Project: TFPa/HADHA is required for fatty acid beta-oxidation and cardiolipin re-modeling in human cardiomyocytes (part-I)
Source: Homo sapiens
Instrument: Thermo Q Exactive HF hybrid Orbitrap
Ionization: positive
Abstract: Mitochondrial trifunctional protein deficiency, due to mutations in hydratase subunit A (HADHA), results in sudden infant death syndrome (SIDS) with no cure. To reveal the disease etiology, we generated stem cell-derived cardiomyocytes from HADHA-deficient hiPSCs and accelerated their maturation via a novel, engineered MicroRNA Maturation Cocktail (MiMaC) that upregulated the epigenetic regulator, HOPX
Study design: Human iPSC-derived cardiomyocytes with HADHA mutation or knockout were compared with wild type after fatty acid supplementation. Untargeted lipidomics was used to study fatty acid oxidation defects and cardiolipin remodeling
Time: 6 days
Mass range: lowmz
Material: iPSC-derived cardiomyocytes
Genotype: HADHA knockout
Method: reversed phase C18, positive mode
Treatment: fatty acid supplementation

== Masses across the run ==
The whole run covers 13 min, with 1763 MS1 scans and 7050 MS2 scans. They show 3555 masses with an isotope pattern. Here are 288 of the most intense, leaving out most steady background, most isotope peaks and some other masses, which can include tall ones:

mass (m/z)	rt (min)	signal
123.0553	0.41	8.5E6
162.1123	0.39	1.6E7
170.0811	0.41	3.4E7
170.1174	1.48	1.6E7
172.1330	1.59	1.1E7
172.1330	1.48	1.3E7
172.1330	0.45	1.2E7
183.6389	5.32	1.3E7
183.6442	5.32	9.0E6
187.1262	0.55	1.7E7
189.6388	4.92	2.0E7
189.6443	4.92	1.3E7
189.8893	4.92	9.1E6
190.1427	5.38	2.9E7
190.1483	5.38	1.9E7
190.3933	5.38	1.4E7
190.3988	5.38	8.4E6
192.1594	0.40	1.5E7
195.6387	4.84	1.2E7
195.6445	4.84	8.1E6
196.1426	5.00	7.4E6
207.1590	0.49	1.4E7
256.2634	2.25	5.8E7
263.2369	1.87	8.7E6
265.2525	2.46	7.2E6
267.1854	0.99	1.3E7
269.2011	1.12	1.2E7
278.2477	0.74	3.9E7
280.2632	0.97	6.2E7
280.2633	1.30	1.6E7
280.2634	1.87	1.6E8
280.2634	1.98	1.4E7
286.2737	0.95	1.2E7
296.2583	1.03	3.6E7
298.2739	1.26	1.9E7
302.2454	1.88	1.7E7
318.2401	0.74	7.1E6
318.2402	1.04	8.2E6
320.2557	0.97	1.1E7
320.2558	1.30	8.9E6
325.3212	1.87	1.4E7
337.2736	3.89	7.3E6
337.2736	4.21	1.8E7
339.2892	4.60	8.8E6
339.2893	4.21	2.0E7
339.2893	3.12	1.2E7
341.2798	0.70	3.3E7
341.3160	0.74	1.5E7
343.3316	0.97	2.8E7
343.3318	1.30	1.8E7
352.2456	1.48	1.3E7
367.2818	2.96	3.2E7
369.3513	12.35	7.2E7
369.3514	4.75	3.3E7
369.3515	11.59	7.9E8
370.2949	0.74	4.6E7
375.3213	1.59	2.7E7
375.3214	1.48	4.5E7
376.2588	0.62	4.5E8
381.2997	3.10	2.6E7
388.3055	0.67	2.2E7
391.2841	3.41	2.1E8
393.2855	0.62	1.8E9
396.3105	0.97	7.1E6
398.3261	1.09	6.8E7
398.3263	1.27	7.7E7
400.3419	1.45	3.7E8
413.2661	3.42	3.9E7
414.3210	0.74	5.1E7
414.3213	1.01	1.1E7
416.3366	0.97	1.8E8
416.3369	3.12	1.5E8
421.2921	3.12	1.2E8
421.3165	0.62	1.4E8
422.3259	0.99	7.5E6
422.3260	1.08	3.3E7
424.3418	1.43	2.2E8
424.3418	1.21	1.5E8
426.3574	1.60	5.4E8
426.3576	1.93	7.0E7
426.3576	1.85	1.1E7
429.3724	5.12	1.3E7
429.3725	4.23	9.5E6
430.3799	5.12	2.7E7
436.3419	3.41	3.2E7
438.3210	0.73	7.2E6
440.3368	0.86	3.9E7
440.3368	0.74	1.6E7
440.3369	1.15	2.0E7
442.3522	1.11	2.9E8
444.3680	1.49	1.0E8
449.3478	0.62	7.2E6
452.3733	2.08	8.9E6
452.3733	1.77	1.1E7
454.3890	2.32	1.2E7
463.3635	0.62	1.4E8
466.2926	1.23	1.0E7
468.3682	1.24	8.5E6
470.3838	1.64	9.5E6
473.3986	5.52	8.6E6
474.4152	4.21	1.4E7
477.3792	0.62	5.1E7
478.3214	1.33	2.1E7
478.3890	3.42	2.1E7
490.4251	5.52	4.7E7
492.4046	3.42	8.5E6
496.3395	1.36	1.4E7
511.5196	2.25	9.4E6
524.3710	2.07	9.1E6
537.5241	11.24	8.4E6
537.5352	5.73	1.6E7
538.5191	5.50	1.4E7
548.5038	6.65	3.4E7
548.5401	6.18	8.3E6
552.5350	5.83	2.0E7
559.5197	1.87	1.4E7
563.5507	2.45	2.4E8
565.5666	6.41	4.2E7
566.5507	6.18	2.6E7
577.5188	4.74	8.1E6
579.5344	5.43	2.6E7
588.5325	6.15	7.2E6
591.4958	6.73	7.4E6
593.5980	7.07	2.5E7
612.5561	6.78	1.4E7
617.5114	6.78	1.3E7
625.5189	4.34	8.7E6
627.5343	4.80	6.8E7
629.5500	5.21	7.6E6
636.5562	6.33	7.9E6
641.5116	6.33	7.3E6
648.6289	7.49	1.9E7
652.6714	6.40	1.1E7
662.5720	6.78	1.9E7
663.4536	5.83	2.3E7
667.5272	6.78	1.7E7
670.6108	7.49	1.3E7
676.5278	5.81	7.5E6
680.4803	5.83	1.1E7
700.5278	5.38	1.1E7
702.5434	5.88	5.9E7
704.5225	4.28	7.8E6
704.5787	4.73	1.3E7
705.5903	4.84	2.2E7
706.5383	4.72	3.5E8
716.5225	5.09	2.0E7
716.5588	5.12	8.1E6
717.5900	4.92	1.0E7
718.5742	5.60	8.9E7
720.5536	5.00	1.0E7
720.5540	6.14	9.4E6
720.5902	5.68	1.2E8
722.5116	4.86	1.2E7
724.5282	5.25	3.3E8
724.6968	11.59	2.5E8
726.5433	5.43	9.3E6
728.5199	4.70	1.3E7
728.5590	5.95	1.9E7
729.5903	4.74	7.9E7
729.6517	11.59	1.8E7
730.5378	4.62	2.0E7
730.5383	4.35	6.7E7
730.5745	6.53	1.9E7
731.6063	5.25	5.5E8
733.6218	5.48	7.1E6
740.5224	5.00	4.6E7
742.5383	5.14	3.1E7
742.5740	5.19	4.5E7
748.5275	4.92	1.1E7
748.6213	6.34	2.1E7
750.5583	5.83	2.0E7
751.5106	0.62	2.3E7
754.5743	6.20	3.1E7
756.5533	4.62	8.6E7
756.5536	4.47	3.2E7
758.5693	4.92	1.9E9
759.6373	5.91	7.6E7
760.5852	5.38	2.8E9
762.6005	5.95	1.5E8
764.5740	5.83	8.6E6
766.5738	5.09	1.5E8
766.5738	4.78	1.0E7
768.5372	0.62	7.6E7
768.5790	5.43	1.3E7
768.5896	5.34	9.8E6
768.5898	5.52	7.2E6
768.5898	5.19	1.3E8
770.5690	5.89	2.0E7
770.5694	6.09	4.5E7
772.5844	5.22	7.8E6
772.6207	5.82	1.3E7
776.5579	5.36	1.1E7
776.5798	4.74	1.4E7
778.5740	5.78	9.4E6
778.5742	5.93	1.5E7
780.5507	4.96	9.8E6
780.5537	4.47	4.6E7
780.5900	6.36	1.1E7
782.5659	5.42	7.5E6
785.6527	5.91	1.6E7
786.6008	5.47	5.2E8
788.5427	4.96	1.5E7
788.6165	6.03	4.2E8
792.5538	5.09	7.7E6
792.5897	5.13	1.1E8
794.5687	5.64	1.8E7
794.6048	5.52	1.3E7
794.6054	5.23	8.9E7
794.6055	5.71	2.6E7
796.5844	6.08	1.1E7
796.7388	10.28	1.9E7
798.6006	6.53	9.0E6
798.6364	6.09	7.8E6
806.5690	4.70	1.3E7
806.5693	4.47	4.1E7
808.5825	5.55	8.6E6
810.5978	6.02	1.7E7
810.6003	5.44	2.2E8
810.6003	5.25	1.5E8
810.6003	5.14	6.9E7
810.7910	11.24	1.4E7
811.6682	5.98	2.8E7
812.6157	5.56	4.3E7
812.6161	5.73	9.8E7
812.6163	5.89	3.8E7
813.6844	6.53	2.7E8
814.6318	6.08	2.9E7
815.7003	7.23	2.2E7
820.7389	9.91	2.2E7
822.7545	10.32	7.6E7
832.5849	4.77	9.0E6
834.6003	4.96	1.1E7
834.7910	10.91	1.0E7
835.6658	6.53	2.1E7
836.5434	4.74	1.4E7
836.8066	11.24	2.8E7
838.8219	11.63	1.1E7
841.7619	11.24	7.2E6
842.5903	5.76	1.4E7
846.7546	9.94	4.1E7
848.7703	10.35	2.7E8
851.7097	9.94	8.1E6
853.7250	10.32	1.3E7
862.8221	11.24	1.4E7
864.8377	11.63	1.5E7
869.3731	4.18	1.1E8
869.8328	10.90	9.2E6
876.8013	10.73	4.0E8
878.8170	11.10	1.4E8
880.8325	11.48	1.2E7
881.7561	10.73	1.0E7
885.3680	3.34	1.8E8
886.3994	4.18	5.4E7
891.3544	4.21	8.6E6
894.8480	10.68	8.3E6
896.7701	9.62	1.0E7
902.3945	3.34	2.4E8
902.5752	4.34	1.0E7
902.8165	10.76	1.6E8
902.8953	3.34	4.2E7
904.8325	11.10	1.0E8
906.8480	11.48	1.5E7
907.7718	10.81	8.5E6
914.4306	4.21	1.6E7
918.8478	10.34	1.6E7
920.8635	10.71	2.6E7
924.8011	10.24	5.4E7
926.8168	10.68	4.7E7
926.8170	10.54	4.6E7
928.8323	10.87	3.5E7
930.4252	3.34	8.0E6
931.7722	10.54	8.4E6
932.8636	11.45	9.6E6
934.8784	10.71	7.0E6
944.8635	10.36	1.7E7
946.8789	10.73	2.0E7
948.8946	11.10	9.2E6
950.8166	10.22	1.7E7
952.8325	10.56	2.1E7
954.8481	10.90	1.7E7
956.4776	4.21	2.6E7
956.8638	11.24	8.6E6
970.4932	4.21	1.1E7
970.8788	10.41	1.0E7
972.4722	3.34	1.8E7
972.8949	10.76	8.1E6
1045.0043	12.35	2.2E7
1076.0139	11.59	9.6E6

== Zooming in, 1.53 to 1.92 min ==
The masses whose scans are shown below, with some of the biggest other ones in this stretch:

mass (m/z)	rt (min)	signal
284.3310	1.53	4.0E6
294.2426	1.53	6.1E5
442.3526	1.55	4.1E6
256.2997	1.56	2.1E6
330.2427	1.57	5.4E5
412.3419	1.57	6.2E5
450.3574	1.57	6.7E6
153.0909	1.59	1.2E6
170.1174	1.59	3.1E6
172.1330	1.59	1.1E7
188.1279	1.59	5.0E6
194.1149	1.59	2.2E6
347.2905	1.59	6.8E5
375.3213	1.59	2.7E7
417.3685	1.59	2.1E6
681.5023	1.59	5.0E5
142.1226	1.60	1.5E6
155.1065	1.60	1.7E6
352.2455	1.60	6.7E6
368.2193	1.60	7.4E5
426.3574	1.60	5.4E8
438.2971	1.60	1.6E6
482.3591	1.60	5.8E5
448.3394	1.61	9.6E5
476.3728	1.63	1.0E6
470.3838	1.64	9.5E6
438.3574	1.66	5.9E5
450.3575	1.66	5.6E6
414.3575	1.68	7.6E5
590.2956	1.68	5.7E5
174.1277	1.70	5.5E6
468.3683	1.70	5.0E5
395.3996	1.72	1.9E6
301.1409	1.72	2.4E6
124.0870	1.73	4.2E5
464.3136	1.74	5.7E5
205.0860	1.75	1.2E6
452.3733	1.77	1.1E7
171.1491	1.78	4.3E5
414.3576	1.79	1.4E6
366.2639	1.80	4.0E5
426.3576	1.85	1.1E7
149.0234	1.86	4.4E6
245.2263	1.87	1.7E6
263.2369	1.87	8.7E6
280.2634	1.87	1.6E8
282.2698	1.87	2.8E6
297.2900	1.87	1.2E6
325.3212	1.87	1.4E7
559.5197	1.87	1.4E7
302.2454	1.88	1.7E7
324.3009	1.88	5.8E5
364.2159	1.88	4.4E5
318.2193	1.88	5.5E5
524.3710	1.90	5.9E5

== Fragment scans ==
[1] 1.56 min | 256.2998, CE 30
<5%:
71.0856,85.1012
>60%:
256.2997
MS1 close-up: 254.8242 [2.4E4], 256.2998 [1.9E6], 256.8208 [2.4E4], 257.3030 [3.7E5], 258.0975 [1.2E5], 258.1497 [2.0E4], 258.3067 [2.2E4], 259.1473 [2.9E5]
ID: Composition C17H38N+; not identified further. Estimated probability 1.00. Class: Organonitrogen compounds.
Peak assignments:
  256.2997 precursor
  85.1012 C6H13+
  71.0856 C5H11+

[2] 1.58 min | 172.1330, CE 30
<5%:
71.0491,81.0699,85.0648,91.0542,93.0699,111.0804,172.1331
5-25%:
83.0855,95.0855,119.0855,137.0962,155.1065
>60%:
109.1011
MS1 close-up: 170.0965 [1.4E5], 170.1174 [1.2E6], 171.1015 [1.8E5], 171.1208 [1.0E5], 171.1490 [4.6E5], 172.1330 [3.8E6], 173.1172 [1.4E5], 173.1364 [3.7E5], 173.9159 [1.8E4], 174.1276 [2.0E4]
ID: Composition C9H18NO2+; not identified further. Estimated probability 1.00.
Peak assignments:
  172.1331 precursor
  155.1065 C9H15O2+ loss of NH3
  137.0962 C9H13O+ loss of H2O + NH3
  119.0855 C9H11+ loss of 2 H2O + NH3
  109.1011 C8H13+ loss of CH5NO2
  95.0855 C7H11+ loss of C2H7NO2
  83.0855 C6H11+ loss of C3H7NO2
  81.0699 C6H9+ loss of C3H9NO2

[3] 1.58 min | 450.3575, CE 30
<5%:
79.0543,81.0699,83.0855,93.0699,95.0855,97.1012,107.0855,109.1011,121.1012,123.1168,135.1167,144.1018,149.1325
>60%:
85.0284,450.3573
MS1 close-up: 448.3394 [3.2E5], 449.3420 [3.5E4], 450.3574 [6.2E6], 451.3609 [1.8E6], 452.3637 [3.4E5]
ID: Composition C27H48NO4+; not identified further. Estimated probability 1.00. Class: Fatty Acyls.
Peak assignments:
  450.3573 precursor
  144.1018 C7H14NO2+
  109.1011 C8H13+
  95.0855 C7H11+
  85.0284 C4H5O2+
  83.0855 C6H11+
  81.0699 C6H9+

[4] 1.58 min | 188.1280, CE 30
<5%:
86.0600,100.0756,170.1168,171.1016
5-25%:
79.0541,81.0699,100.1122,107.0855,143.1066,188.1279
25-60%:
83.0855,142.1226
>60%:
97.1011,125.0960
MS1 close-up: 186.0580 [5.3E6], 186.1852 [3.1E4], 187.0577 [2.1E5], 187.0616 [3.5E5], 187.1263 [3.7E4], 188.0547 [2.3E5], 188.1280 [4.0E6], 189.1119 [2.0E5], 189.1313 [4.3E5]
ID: C9H18NO3+; most likely C9H17NO3 as [M+H]+. No structure assigned. Estimated probability 0.91.
Peak assignments:
  188.1279 precursor
  143.1066 C8H15O2+ loss of CH3NO
  142.1226 C8H16NO+ loss of CH2O2
  125.0960 C8H13O+ loss of CH5NO2
  107.0855 C8H11+
  100.1122 C6H14N+ loss of C3H4O3
  97.1011 C7H13+ loss of C2H5NO3
  86.0600 C4H8NO+
  83.0855 C6H11+
  81.0699 C6H9+
  79.0541 C6H7+

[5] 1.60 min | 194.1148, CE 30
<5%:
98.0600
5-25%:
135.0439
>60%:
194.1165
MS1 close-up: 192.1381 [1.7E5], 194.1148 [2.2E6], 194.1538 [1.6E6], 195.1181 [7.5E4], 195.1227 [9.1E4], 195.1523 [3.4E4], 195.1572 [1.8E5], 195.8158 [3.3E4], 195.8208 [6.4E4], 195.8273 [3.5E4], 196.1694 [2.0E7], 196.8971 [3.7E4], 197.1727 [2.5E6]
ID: Elutes with scan 2, and the two masses fit one molecule, C9H17NO2, as [M+H]+ there and [M+Na]+ here. The ion is then C9H17NNaO2+.

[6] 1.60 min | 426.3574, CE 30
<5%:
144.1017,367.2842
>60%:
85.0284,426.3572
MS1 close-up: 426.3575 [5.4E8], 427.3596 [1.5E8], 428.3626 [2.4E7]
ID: Composition C25H48NO4+; not identified further. Estimated probability 1.00. Class: Fatty Acyls.
Peak assignments:
  426.3572 precursor
  85.0284 C4H5O2+

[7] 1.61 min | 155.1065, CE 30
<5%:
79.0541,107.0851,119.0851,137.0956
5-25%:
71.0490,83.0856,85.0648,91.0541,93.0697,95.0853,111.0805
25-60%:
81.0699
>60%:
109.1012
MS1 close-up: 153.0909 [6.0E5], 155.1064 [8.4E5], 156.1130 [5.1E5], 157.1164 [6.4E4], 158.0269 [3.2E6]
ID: Comes out with scan 2, and together they fit one molecule, C9H17NO2, as [M+H]+ there and [M+H-NH3]+ here. That would make the ion C9H15O2+.
Peak assignments:
  111.0805 C7H11O+ loss of C2H4O
  109.1012 C8H13+ loss of CH2O2
  107.0851 C8H11+ loss of CH4O2
  95.0853 C7H11+ loss of C2H4O2
  93.0697 C7H9+ loss of C2H6O2
  91.0541 C7H7+
  85.0648 C5H9O+ loss of C4H6O
  83.0856 C6H11+ loss of C3H4O2
  81.0699 C6H9+ loss of C3H6O2
  71.0490 C4H7O+ loss of C5H8O

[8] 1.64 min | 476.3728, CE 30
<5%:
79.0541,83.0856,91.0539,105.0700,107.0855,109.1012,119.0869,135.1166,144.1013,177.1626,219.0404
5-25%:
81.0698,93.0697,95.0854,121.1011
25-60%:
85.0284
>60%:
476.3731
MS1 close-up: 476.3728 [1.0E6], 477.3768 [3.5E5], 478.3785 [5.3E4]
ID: Composition C29H50NO4+; not identified further. Estimated probability 1.00. Class: Fatty Acyls.
Peak assignments:
  476.3731 precursor
  121.1011 C9H13+
  109.1012 C8H13+
  107.0855 C8H11+
  95.0854 C7H11+
  93.0697 C7H9+
  85.0284 C4H5O2+
  81.0698 C6H9+
  79.0541 C6H7+

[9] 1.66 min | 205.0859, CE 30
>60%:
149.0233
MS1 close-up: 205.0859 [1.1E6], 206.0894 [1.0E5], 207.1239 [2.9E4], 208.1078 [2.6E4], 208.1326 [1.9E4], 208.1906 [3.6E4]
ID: Composition C12H13O3+; not identified further. Estimated probability 0.99.
Peak assignments:
  149.0233 C8H5O3+ loss of C4H8

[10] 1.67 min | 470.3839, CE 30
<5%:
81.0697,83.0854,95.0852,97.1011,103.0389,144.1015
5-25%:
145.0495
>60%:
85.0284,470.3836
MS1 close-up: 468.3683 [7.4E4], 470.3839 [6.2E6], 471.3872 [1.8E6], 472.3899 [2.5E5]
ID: [M+H]+ of CAR 20:1;O, C27H51NO5 (rule-based lipid annotation).
Peak assignments:
  470.3836 precursor
  145.0495 C6H9O4+
  144.1015 C7H14NO2+
  85.0284 C4H5O2+

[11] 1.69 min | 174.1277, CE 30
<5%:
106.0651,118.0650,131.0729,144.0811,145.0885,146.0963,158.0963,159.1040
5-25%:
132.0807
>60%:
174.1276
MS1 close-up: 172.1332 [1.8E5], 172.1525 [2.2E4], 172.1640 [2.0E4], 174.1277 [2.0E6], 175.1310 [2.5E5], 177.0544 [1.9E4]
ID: [M+H]+ of 2,2,4-Trimethyl-1,2-dihydroquinoline (C12H15N); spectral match. c12ccccc1NC(C)(C)C=C2C. (Quinolines and derivatives).
Peak assignments:
  174.1276 precursor
  159.1040 C11H13N+•
  158.0963 C11H12N+ loss of CH4
  145.0885 C10H11N+•
  144.0811 C10H10N+ loss of C2H6
  132.0807 C9H10N+ loss of C3H6
  118.0650 C8H8N+ loss of C4H8

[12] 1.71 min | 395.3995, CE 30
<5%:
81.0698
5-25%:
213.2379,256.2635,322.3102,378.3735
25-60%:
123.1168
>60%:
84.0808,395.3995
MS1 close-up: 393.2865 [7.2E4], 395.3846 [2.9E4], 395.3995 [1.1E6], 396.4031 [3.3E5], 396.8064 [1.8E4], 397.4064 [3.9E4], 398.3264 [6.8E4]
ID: Likely N-(2,2,6,6-tetramethylpiperidin-4-yl)hexadecanamide, CCCCCCCCCCCCCCCC(=O)NC1CC(C)(C)NC(C)(C)C1 or a close isomer (C25H50N2O, [M+H]+). Estimated probability 0.70.
Peak assignments:
  395.3995 precursor
  378.3735 C25H48NO+ loss of NH3
  322.3102 C21H40NO+ loss of C4H11N
  256.2635 C16H34NO+
  123.1168 C9H15+
  84.0808 C5H10N+
  81.0698 C6H9+

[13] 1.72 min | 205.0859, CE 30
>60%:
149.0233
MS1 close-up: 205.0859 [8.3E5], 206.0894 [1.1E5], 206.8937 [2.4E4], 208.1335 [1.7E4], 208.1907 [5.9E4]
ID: Composition C12H13O3+; not identified further. Estimated probability 0.99.
Peak assignments:
  149.0233 C8H5O3+ loss of C4H8

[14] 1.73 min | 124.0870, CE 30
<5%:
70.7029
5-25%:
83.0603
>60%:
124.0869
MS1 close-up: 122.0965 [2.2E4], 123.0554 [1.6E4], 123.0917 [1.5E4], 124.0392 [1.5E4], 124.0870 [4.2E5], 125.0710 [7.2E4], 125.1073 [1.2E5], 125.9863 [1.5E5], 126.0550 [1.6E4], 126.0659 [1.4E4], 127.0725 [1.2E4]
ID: Composition C6H10N3+; not identified further. Possibly formed in the source. Estimated probability 0.97.
Peak assignments:
  124.0869 precursor
  83.0603 C4H7N2+ loss of C2H3N

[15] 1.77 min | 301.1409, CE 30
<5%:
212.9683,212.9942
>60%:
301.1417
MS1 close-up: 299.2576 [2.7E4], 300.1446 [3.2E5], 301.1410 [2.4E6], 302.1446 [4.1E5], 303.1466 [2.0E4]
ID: Composition C16H22NaO4+; not identified further. This ion alone may not settle the call.

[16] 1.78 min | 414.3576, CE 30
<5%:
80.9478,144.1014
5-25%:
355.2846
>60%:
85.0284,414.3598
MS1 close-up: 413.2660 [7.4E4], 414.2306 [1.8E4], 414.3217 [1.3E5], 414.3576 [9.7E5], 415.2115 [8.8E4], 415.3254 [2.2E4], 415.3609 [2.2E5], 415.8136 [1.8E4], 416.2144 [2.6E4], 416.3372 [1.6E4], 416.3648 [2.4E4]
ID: Lipid: CAR 17:0 (C24H47NO4, [M+H]+). Branching and the place of the chain on the backbone are not determined.
Peak assignments:
  414.3598 precursor
  355.2846 C21H39O4+ loss of C3H9N
  85.0284 C4H5O2+

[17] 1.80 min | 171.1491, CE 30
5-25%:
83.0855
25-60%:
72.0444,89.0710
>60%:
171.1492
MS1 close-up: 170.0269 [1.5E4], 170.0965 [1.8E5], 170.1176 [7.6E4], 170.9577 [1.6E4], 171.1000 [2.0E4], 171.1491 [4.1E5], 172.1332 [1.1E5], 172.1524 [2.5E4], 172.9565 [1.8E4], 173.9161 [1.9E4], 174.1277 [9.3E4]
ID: C9H19N2O+; most likely C9H18N2O as [M+H]+. No structure assigned. Estimated probability 0.90.
Peak assignments:
  171.1492 precursor
  89.0710 C3H9N2O+ loss of C6H10
  83.0855 C6H11+ loss of C3H8N2O
  72.0444 C3H6NO+ loss of C6H13N
Candidates for C9H18N2O [M+H]+, with the chance of each:
  3-Cyclohexyl-1,1-dimethylurea, CN(C)C(=O)NC1CCCCC1, p=0.23
  other, p=0.77

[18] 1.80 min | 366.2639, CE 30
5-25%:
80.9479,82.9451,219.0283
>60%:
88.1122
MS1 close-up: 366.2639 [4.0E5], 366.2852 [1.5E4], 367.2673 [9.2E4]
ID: Composition C21H36NO4+; not identified further. A better scan would help confirm this. Estimated probability 0.92.
Peak assignments:
  88.1122 C5H14N+
Candidates for C21H32O4 [M+NH4]+, with the chance of each:
  CC(=O)C1(O)CCC2C3CCC4CC(O)CCC4(C)C3C(=O)CC21C, p=0.12
  other, p=0.88

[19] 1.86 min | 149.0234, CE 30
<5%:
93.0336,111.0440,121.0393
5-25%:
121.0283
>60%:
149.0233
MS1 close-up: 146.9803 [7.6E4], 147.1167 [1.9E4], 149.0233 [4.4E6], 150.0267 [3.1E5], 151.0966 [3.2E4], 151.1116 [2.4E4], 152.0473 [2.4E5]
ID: Composition C8H5O3+; not identified further. Estimated probability 1.00.
Peak assignments:
  149.0233 precursor
  121.0283 C7H5O2+ loss of CO
  93.0336 C6H5O+ loss of C2O2

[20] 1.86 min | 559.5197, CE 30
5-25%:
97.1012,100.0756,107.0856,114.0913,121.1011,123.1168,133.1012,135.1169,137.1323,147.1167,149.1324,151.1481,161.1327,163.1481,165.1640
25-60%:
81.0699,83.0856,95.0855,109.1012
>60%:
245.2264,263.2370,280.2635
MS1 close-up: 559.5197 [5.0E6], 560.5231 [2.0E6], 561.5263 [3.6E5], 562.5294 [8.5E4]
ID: Composition C36H67N2O2+; not identified further. Estimated probability 0.97.
Peak assignments:
  280.2635 C18H34NO+
  263.2370 C18H31O+
  245.2264 C18H29+
  165.1640 C12H21+
  163.1481 C12H19+
  161.1327 C12H17+
  151.1481 C11H19+
  149.1324 C11H17+
  147.1167 C11H15+
  137.1323 C10H17+
  135.1169 C10H15+
  133.1012 C10H13+
  123.1168 C9H15+
  121.1011 C9H13+
  114.0913 C6H12NO+
  109.1012 C8H13+
  107.0856 C8H11+
  100.0756 C5H10NO+
  97.1012 C7H13+
  95.0855 C7H11+
  83.0856 C6H11+
  81.0699 C6H9+

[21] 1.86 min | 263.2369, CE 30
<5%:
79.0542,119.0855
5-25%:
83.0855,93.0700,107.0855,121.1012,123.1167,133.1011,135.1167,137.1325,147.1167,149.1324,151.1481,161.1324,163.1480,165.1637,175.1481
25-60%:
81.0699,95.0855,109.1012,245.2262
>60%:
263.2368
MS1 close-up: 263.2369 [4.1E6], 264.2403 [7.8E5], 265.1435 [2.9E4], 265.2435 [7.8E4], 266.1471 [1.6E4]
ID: Elutes with scan 20, whose fragments include this mass, so it may be a piece broken off in the ion source. From this scan alone: Composition C18H31O+; not identified further. Estimated probability 1.00. Class: Fatty Acyls.
Peak assignments:
  263.2368 precursor
  245.2262 C18H29+ loss of H2O
  175.1481 C13H19+ loss of C5H12O
  165.1637 C12H21+ loss of C6H10O
  163.1480 C12H19+
  161.1324 C12H17+
  151.1481 C11H19+
  149.1324 C11H17+
  147.1167 C11H15+
  137.1325 C10H17+
  135.1167 C10H15+
  133.1011 C10H13+
  123.1167 C9H15+
  121.1012 C9H13+
  119.0855 C9H11+
  109.1012 C8H13+
  107.0855 C8H11+
  95.0855 C7H11+
  93.0700 C7H9+
  83.0855 C6H11+
  81.0699 C6H9+
  79.0542 C6H7+

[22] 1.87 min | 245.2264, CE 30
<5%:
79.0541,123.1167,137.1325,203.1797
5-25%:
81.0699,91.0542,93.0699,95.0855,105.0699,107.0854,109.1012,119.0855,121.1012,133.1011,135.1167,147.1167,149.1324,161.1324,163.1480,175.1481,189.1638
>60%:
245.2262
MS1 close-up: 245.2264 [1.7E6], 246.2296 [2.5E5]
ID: Elutes with scan 20, which has this ion among its fragments, so it may be a piece formed before the scan. From this scan alone: Composition C18H29+; not identified further. Possibly formed in the source. Estimated probability 1.00.
Peak assignments:
  245.2262 precursor
  203.1797 C15H23+ loss of C3H6
  189.1638 C14H21+ loss of C4H8
  175.1481 C13H19+ loss of C5H10
  163.1480 C12H19+ loss of C6H10
  161.1324 C12H17+ loss of C6H12
  149.1324 C11H17+ loss of C7H12
  147.1167 C11H15+ loss of C7H14
  137.1325 C10H17+
  135.1167 C10H15+
  133.1011 C10H13+
  123.1167 C9H15+
  121.1012 C9H13+
  119.0855 C9H11+
  109.1012 C8H13+
  107.0854 C8H11+
  105.0699 C8H9+
  95.0855 C7H11+
  93.0699 C7H9+
  91.0542 C7H7+
  81.0699 C6H9+
  79.0541 C6H7+

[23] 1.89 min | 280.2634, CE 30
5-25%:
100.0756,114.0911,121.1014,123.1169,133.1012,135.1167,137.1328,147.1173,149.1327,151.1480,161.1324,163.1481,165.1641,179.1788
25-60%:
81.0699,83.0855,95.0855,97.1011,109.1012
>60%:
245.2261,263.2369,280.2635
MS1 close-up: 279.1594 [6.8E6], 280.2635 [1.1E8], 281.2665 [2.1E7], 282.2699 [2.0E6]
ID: Composition C18H34NO+; not identified further. Estimated probability 1.00.
Peak assignments:
  280.2635 precursor
  263.2369 C18H31O+ loss of NH3
  245.2261 C18H29+ loss of H2O + NH3
  179.1788 C13H23+
  165.1641 C12H21+
  163.1481 C12H19+
  151.1480 C11H19+
  149.1327 C11H17+
  147.1173 C11H15+
  137.1328 C10H17+
  135.1167 C10H15+
  133.1012 C10H13+
  123.1169 C9H15+
  121.1014 C9H13+
  114.0911 C6H12NO+
  109.1012 C8H13+
  100.0756 C5H10NO+
  97.1011 C7H13+
  95.0855 C7H11+
  83.0855 C6H11+
  81.0699 C6H9+

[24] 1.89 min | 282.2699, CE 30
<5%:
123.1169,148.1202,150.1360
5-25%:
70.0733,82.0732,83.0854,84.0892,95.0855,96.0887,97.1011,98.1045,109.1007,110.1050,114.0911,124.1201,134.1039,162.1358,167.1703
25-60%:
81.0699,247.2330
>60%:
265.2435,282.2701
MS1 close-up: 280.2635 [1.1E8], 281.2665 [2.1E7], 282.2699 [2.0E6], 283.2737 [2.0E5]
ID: Best ion formula, uncertain: C18H34NO+. What was isolated is the M+2 isotope of that ion.

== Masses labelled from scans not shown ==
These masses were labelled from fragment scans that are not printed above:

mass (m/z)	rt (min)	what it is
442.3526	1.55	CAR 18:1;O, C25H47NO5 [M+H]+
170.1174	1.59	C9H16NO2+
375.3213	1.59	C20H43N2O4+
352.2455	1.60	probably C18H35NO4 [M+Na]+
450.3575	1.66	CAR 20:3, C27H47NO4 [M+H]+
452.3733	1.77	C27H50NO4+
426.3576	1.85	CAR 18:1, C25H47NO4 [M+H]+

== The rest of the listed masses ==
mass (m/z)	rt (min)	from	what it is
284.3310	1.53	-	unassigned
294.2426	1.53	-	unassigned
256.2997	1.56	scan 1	C17H38N+
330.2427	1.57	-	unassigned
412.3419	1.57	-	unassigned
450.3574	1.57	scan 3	C27H48NO4+
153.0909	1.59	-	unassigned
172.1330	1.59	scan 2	C9H18NO2+, which with 194.1149 and 155.1065 fits [M+H]+ of C9H17NO2
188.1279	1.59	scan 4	probably C9H17NO3 [M+H]+
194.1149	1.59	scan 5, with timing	probably [M+Na]+ of the molecule that gives 172.1330 (C9H17NO2)
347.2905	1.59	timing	probably [M+NH4]+ of the molecule that gives 352.2455 (C18H35NO4)
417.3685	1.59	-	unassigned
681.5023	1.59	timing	probably [2M+Na]+ of the molecule that gives 352.2455 (C18H35NO4)
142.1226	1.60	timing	probably an in-source fragment of the molecule that gives 188.1279 (C9H17NO3)
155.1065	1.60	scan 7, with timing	probably [M+H-NH3]+ of the molecule that gives 172.1330 (C9H17NO2)
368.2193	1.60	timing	probably [M+K]+ of the molecule that gives 352.2455 (C18H35NO4)
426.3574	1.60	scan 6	C25H48NO4+
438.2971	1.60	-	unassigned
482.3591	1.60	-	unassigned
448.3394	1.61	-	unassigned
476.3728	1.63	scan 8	C29H50NO4+
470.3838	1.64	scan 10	CAR 20:1;O, C27H51NO5 [M+H]+
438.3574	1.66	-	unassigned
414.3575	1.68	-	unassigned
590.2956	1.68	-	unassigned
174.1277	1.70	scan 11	putatively 2,2,4-Trimethyl-1,2-dihydroquinoline, C12H15N [M+H]+, usually a lab contaminant
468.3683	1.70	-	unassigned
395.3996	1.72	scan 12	likely N-(2,2,6,6-tetramethylpiperidin-4-yl)hexadecanamide or an isomer, C25H50N2O [M+H]+, usually a lab contaminant
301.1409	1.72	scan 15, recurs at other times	probably C16H22NaO4+ (perhaps background, or a peak's tail)
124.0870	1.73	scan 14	probably C6H10N3+
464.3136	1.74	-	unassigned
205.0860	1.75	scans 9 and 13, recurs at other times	C12H13O3+ (perhaps background, or a peak's tail)
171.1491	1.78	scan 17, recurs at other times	probably C9H18N2O [M+H]+ (perhaps background, or a peak's tail)
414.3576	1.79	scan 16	CAR 17:0, C24H47NO4 [M+H]+
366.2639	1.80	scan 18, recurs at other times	probably C21H36NO4+ (perhaps background, or a peak's tail)
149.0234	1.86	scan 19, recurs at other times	C8H5O3+ (perhaps background, or a peak's tail)
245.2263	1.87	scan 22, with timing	C18H29+, probably an in-source fragment of the molecule that gives 280.2634 (C18H33NO)
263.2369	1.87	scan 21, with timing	probably [M+H-NH3]+ of the molecule that gives 280.2634 (C18H33NO)
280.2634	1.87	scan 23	C18H34NO+, which with 302.2454, 297.2900, 318.2193, 559.5197, 263.2369 and 245.2263 fits [M+H]+ of C18H33NO
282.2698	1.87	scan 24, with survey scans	probably an isotope peak of 280.2634
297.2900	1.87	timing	probably [M+NH4]+ of the molecule that gives 280.2634 (C18H33NO)
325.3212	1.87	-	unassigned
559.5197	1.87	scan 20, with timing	probably [2M+H]+ of the molecule that gives 280.2634 (C18H33NO)
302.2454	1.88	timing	probably [M+Na]+ of the molecule that gives 280.2634 (C18H33NO)
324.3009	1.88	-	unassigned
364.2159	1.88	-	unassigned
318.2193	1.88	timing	probably [M+K]+ of the molecule that gives 280.2634 (C18H33NO)
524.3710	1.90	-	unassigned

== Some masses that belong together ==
- At 1.59 min, 2 masses probably come from one molecule, C9H17NO3: 188.1279 [M+H]+ and 142.1226 fragment.
- At 1.59 min, 3 masses probably come from one molecule, C9H17NO2: 172.1330 [M+H]+, 194.1149 [M+Na]+ and 155.1065 [M+H-NH3]+.
- At 1.60 min, 4 masses probably come from one molecule, C18H35NO4: 352.2455 [M+Na]+, 347.2905 [M+NH4]+, 368.2193 [M+K]+ and 681.5023 [2M+Na]+.
- At 1.87 min, 7 masses probably come from one molecule, C18H33NO: 280.2634 [M+H]+, 302.2454 [M+Na]+, 297.2900 [M+NH4]+, 318.2193 [M+K]+, 559.5197 [2M+H]+, 263.2369 [M+H-NH3]+ and 245.2263 fragment.